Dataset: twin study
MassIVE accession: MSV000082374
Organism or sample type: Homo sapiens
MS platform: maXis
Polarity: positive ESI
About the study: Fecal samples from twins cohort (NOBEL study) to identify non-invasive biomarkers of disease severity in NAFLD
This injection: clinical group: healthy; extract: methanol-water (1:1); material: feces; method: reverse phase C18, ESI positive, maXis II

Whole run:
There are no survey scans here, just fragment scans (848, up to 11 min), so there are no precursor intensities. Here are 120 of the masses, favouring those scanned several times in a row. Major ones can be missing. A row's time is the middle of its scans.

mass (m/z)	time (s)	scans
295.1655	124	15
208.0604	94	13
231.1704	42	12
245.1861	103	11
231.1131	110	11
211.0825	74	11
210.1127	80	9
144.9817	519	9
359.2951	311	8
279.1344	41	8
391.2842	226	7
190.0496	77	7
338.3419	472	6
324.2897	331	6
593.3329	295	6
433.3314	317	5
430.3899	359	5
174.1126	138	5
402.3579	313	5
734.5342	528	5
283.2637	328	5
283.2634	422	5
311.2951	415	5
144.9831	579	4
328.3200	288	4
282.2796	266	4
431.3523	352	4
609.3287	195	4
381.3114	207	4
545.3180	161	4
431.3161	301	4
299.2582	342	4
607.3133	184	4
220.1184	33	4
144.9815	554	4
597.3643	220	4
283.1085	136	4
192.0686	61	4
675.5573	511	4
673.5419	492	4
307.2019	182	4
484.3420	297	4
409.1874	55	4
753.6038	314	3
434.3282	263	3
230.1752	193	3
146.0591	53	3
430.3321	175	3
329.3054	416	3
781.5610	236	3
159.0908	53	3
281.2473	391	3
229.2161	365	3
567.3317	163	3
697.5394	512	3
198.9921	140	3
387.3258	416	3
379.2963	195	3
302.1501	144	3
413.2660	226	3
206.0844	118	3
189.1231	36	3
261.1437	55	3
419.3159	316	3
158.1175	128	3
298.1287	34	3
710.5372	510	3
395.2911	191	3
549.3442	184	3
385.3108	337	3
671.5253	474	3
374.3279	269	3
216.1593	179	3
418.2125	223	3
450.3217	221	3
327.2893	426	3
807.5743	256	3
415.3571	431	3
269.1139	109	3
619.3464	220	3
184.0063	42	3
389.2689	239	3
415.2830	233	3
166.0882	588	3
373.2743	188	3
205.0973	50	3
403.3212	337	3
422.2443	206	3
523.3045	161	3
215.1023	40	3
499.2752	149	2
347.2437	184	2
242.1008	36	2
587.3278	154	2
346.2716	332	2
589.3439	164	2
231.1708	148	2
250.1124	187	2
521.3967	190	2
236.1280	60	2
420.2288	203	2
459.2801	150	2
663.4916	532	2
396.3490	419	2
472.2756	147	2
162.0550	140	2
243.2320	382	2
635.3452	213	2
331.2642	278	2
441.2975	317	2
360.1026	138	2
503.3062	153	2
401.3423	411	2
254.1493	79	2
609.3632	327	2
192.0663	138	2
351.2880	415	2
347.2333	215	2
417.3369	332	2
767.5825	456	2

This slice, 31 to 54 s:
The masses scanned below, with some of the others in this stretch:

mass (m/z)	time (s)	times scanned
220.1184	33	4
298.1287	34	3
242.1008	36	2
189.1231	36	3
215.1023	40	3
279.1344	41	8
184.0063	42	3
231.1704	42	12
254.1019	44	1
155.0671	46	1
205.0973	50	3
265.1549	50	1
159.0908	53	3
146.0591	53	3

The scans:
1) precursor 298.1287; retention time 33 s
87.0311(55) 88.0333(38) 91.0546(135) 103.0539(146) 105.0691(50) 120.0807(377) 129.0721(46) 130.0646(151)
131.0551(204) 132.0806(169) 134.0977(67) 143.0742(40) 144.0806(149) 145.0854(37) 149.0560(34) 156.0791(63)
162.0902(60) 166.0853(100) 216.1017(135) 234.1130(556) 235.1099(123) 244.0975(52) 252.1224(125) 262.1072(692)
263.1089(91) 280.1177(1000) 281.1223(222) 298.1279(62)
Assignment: Ion C14H20NO6+, likely [M+H]+ of C14H19NO6; structure open. (p = 0.96).
Ranked candidates for C14H19NO6 [M+H]+:
O=C(O)C(Cc1ccccc1)NCC1(O)OCC(O)C1O (0.24)
O=C(O)C(Cc1ccccc1)NCC(=O)C(O)C(O)CO (0.19)
other (0.57)
Peaks:
298.1279 precursor
280.1177 C14H18NO5+ loss of H2O
262.1072 C14H16NO4+ loss of 2 H2O
252.1224 C13H18NO4+ loss of CH2O2
216.1017 C13H14NO2+
166.0853 C9H12NO2+
162.0902 C10H12NO+
144.0806 C10H10N+
132.0806 C9H10N+
130.0646 C9H8N+
120.0807 C8H10N+
105.0691 C8H9+
103.0539 C8H7+
91.0546 C7H7+

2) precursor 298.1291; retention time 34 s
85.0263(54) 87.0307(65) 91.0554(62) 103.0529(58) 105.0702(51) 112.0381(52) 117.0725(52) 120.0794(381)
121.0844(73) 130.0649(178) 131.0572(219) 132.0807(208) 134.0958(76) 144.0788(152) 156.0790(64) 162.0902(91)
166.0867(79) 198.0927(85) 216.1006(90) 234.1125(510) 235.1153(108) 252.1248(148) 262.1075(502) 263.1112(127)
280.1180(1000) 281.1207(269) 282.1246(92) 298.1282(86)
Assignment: Ion C14H20NO6+, likely [M+H]+ of C14H19NO6; structure open. (p = 0.95). Class: Carboxylic acids and derivatives.
Ranked candidates for C14H19NO6 [M+H]+:
O=C(O)C(Cc1ccccc1)NCC1(O)OCC(O)C1O (0.24)
O=C(O)C(Cc1ccccc1)NCC(=O)C(O)C(O)CO (0.19)
other (0.57)
Peaks:
298.1282 precursor
280.1180 C14H18NO5+ loss of H2O
262.1075 C14H16NO4+ loss of 2 H2O
234.1125 C13H16NO3+ loss of CH2O2 + H2O
216.1006 C13H14NO2+
162.0902 C10H12NO+
134.0958 C9H12N+
132.0807 C9H10N+
130.0649 C9H8N+
120.0794 C8H10N+
112.0381 C5H6NO2+
105.0702 C8H9+
103.0529 C8H7+

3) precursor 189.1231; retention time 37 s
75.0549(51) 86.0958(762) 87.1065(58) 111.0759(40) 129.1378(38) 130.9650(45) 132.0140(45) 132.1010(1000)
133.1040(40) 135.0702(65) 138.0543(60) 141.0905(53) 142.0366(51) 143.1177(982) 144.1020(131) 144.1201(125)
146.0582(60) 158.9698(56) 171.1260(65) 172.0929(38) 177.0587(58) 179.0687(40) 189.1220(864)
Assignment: Ion C8H17N2O3+, likely [M+H]+ of C8H16N2O3; structure open. (p = 0.93).
Ranked candidates for C8H16N2O3 [M+H]+:
Gly-Ile, CCC(C)C(NC(=O)CN)C(=O)O (0.15)
Gly-Leu, CC(C)CC(NC(=O)CN)C(=O)O (0.12)
other (0.73)
Peaks:
189.1220 precursor
144.1020 C7H14NO2+ loss of CH3NO
143.1177 C7H15N2O+ loss of CH2O2
132.1010 C6H14NO2+ loss of C2H3NO
86.0958 C5H12N+
75.0549 C2H7N2O+

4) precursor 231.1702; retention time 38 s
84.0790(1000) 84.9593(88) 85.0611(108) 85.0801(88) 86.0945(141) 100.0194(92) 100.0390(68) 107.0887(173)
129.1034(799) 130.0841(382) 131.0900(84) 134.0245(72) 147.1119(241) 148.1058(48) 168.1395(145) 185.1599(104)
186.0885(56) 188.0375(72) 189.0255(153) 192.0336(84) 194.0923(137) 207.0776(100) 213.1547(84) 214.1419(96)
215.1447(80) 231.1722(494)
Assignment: Ion formula C11H23N2O3+; adduct and structure open. This scan alone may not settle the call.

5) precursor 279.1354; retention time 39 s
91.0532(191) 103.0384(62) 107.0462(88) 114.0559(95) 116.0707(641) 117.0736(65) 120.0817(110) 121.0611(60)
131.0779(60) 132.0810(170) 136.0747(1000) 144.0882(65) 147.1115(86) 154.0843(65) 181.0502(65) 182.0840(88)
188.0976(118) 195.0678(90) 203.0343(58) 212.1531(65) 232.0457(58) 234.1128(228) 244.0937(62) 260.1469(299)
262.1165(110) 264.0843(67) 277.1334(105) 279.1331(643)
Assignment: Tentatively tyrosyl-proline, NC(Cc1ccc(O)cc1)C(=O)N1CCCC1C(=O)O or a related isomer (C14H18N2O4, [M+H]+). This scan alone may not settle the call. (p = 0.52).
Ranked candidates for C14H18N2O4 [M+H]+:
tyrosyl-proline, NC(Cc1ccc(O)cc1)C(=O)N1CCCC1C(=O)O (0.35)
other (0.65)
Peaks:
279.1331 precursor
147.1115 C6H15N2O2+
136.0747 C8H10NO+
132.0810 C9H10N+
121.0611 C3H9N2O3+
116.0707 C5H10NO2+
103.0384 C4H7O3+
91.0532 C7H7+

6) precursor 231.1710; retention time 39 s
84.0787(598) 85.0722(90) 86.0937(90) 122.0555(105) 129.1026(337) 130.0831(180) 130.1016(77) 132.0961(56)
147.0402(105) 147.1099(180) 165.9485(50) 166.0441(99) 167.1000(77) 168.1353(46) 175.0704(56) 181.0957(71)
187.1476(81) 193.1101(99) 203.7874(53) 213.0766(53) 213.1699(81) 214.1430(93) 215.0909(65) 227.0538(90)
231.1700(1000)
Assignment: Ion C11H23N2O3+, likely [M+H]+ of C11H22N2O3; structure open.

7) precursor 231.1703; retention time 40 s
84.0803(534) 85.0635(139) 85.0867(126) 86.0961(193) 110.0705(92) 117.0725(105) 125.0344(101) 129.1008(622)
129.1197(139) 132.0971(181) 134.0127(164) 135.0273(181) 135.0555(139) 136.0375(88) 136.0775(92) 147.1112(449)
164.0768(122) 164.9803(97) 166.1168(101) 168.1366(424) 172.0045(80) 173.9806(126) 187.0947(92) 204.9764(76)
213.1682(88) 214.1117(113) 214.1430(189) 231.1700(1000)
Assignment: Ion C11H23N2O3+, likely [M+H]+ of C11H22N2O3; structure open.

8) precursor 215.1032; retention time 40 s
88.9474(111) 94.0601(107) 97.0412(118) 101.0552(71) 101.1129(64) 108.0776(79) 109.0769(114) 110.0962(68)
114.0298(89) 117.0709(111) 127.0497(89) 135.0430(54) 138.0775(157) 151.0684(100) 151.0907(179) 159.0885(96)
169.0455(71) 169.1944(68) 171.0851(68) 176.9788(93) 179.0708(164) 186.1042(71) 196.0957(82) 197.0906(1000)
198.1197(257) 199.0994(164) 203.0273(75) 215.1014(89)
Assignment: Tentative composition C9H15N2O4+. This scan alone may not settle the call.

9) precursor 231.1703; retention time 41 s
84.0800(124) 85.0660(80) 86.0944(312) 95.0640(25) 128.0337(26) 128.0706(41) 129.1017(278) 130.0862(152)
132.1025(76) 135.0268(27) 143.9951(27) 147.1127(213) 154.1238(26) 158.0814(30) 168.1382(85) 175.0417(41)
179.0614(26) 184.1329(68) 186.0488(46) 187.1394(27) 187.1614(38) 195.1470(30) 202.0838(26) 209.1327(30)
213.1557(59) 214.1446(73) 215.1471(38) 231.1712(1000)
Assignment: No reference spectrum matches. No formula scored well. Low-mass fragments fit 168.1382 C10H18NO+, 130.0862 C6H12NO2+, 129.1017 C6H13N2O+, 128.0706 C6H10NO2+, 84.0800 C5H10N+. Commonly read as 84.0800 (lysine or pipecolate immonium), though other structures fit.

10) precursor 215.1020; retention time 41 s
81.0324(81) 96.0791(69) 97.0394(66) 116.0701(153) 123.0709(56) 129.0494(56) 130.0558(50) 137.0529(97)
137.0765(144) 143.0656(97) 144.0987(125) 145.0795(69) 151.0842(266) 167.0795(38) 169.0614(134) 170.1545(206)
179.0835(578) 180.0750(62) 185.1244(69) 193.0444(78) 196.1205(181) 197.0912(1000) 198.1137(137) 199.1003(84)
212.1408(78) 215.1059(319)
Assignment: Tentative composition C9H15N2O4+. This scan alone may not settle the call.

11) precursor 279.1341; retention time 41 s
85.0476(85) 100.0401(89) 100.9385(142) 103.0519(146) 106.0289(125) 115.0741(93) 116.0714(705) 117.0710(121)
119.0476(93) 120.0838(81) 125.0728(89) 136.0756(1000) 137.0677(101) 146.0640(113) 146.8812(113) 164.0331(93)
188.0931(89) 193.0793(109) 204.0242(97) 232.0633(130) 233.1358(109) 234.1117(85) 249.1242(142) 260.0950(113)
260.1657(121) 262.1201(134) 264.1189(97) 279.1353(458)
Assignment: Tentatively tyrosyl-proline, NC(Cc1ccc(O)cc1)C(=O)N1CCCC1C(=O)O or a related isomer (C14H18N2O4, [M+H]+).

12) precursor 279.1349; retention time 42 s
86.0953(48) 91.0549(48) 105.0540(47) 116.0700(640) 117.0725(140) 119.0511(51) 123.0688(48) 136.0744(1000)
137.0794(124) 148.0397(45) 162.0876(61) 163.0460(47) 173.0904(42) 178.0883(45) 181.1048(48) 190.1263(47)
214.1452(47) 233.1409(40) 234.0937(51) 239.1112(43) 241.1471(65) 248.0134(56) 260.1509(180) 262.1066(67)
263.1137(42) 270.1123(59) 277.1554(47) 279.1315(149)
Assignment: Tentatively tyrosyl-proline, NC(Cc1ccc(O)cc1)C(=O)N1CCCC1C(=O)O or a related isomer (C14H18N2O4, [M+H]+). (p = 0.60).
Ranked candidates for C14H18N2O4 [M+H]+:
tyrosyl-proline, NC(Cc1ccc(O)cc1)C(=O)N1CCCC1C(=O)O (0.41)
other (0.59)
Peaks:
279.1315 precursor
262.1066 C14H16NO4+ loss of NH3
173.0904 C7H13N2O3+
136.0744 C8H10NO+
116.0700 C5H10NO2+
105.0540 C4H9O3+
86.0953 C5H12N+

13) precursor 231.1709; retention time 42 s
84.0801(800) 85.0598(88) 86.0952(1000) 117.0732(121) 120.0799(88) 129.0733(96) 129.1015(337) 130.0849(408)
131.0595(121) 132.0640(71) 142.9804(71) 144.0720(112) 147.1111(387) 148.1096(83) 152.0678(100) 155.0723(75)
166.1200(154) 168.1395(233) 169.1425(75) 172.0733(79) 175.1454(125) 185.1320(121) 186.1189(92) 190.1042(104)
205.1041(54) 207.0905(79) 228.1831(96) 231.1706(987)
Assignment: Ion C11H23N2O3+, likely [M+H]+ of C11H22N2O3; structure open. (p = 0.80).
Ranked candidates for C11H22N2O3 [M+H]+:
6-amino-2-(2-methylbutanoylamino)hexanoic acid, CCC(C)C(=O)NC(CCCCN)C(=O)O (0.11)
6-amino-2-(3-methylbutanoylamino)hexanoic acid, CC(C)CC(=O)NC(CCCCN)C(=O)O (0.05)
Lys-C5:0, CCCCC(=O)NC(CCCCN)C(=O)O (in silico) (0.04)
other (0.80)
Peaks:
231.1706 precursor
132.0640 C5H10NO3+ loss of C6H13N
130.0849 C6H12NO2+
129.1015 C6H13N2O+
120.0799 C8H10N+
86.0952 C5H12N+
84.0801 C5H10N+

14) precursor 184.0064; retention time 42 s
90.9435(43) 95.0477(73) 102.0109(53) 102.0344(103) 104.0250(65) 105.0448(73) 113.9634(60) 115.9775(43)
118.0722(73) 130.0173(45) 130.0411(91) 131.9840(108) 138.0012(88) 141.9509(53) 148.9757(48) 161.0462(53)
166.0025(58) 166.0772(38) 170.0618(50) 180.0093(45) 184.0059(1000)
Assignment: Tentative composition C7H6NO3S+.

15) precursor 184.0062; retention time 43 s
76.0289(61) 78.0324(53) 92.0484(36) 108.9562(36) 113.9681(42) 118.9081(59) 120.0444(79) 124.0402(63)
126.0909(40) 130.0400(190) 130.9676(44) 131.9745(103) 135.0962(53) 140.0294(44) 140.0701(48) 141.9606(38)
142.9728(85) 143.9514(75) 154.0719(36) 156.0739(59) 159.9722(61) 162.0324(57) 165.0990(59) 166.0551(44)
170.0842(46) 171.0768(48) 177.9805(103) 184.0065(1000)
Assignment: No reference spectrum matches. No formula scored well. Low-mass fragments fit 92.0484 C6H6N+.

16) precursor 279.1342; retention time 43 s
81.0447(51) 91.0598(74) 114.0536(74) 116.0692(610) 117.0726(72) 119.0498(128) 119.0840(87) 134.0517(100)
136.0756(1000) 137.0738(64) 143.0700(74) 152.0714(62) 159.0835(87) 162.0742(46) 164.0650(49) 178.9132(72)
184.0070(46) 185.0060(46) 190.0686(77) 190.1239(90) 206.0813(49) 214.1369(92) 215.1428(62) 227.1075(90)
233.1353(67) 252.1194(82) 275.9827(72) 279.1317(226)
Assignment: Tentatively tyrosyl-proline, NC(Cc1ccc(O)cc1)C(=O)N1CCCC1C(=O)O or a related isomer (C14H18N2O4, [M+H]+). (p = 0.68).
Ranked candidates for C14H18N2O4 [M+H]+:
tyrosyl-proline, NC(Cc1ccc(O)cc1)C(=O)N1CCCC1C(=O)O (0.47)
other (0.53)
Peaks:
279.1317 precursor
206.0813 C11H12NO3+ loss of C3H7NO
143.0700 C7H11O3+
136.0756 C8H10NO+
116.0692 C5H10NO2+
114.0536 C5H8NO2+
81.0447 C4H5N2+

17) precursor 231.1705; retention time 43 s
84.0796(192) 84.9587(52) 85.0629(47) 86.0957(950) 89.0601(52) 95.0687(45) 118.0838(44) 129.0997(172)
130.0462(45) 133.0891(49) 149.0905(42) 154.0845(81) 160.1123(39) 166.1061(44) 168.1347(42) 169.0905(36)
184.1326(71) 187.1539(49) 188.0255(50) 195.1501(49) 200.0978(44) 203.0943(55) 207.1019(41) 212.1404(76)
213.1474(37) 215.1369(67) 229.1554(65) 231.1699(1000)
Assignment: Ion C11H23N2O3+, likely [M+H]+ of C11H22N2O3; structure open. (p = 0.78).
Peaks:
231.1699 precursor
184.1326 C10H18NO2+ loss of CH5NO
160.1123 C11H14N+
149.0905 C5H13N2O3+ loss of C6H10
86.0957 C5H12N+
84.0796 C5H10N+

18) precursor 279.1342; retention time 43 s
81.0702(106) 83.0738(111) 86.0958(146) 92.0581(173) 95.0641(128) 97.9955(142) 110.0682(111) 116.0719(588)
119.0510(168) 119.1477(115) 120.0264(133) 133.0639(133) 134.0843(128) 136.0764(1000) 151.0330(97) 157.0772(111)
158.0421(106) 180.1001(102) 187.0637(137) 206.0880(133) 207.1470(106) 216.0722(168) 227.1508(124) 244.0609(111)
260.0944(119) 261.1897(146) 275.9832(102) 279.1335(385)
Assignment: Tentative composition C14H19N2O4+. This scan alone may not settle the call.

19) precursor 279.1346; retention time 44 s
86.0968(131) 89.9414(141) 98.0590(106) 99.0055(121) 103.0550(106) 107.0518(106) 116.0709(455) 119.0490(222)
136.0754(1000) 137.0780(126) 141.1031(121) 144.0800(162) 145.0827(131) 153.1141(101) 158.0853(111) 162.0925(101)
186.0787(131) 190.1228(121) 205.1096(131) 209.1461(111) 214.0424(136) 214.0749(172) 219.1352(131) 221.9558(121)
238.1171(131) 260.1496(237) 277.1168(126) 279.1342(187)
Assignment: Ion formula C14H19N2O4+; adduct and structure open. This scan alone may not settle the call.

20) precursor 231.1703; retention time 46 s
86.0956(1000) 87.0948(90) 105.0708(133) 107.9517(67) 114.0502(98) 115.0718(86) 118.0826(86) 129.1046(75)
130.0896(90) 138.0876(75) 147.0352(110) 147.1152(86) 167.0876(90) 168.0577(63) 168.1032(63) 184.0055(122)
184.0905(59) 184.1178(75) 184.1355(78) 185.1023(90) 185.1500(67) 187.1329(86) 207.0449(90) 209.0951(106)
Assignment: Ion C11H23N2O3+, likely [M+H]+ of C11H22N2O3; structure open. (p = 0.82).
Peaks:
187.1329 C10H19O3+ loss of CH4N2
86.0956 C5H12N+

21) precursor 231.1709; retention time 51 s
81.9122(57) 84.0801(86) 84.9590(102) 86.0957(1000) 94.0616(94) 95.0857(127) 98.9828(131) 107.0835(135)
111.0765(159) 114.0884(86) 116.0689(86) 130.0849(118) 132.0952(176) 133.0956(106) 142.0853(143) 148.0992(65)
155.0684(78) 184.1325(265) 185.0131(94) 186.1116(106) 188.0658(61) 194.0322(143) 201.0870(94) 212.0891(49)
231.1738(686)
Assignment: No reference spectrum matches. Candidate ion formulas, none certain: C11H23N2O3+, score 0.18. Mass differences fit C2H7N to 186.1116. Low-mass fragments fit 95.0857 C7H11+, 86.0957 C5H12N+, 84.0801 C5H10N+. Commonly read as 86.0957 (leucine or isoleucine immonium), though other structures fit.

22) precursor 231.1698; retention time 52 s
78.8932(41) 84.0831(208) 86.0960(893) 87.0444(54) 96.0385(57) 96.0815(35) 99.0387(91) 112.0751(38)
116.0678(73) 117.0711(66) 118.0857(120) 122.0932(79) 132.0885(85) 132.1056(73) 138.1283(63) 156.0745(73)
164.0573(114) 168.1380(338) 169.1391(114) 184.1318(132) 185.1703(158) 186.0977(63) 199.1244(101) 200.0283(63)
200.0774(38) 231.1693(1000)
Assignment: Ion C11H23N2O3+, likely [M+H]+ of C11H22N2O3; structure open. (p = 0.80). Class: Carboxylic acids and derivatives.
Ranked candidates for C11H22N2O3 [M+H]+:
Leucylvaline, CC(C)CC(N)C(=O)NC(C(=O)O)C(C)C (0.15)
other (0.85)
Peaks:
231.1693 precursor
184.1318 C10H18NO2+ loss of CH5NO
168.1380 C10H18NO+ loss of CH5NO2
118.0857 C5H12NO2+
112.0751 C6H10NO+
87.0444 C4H7O2+
86.0960 C5H12N+

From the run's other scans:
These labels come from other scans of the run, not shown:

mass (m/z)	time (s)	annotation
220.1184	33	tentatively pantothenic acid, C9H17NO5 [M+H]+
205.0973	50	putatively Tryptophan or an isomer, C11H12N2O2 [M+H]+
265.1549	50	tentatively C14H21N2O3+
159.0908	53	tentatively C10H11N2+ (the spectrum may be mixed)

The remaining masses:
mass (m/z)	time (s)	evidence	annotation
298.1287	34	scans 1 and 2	probably C14H19NO6 [M+H]+
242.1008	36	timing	probably [M+Na]+ of the molecule that gives 220.1184 (tentatively pantothenic acid)
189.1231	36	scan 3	probably C8H16N2O3 [M+H]+
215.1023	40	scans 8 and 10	tentatively C9H15N2O4+
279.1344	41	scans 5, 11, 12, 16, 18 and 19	tentatively tyrosyl-proline or an isomer, C14H18N2O4 [M+H]+
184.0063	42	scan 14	tentatively C7H6NO3S+
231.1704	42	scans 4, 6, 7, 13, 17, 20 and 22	probably C11H22N2O3 [M+H]+
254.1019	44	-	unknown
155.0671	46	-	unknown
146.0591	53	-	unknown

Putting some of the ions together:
- At 33 s, 2 masses probably come from one molecule, tentatively pantothenic acid (C9H17NO5): 220.1184 [M+H]+ and 242.1008 [M+Na]+.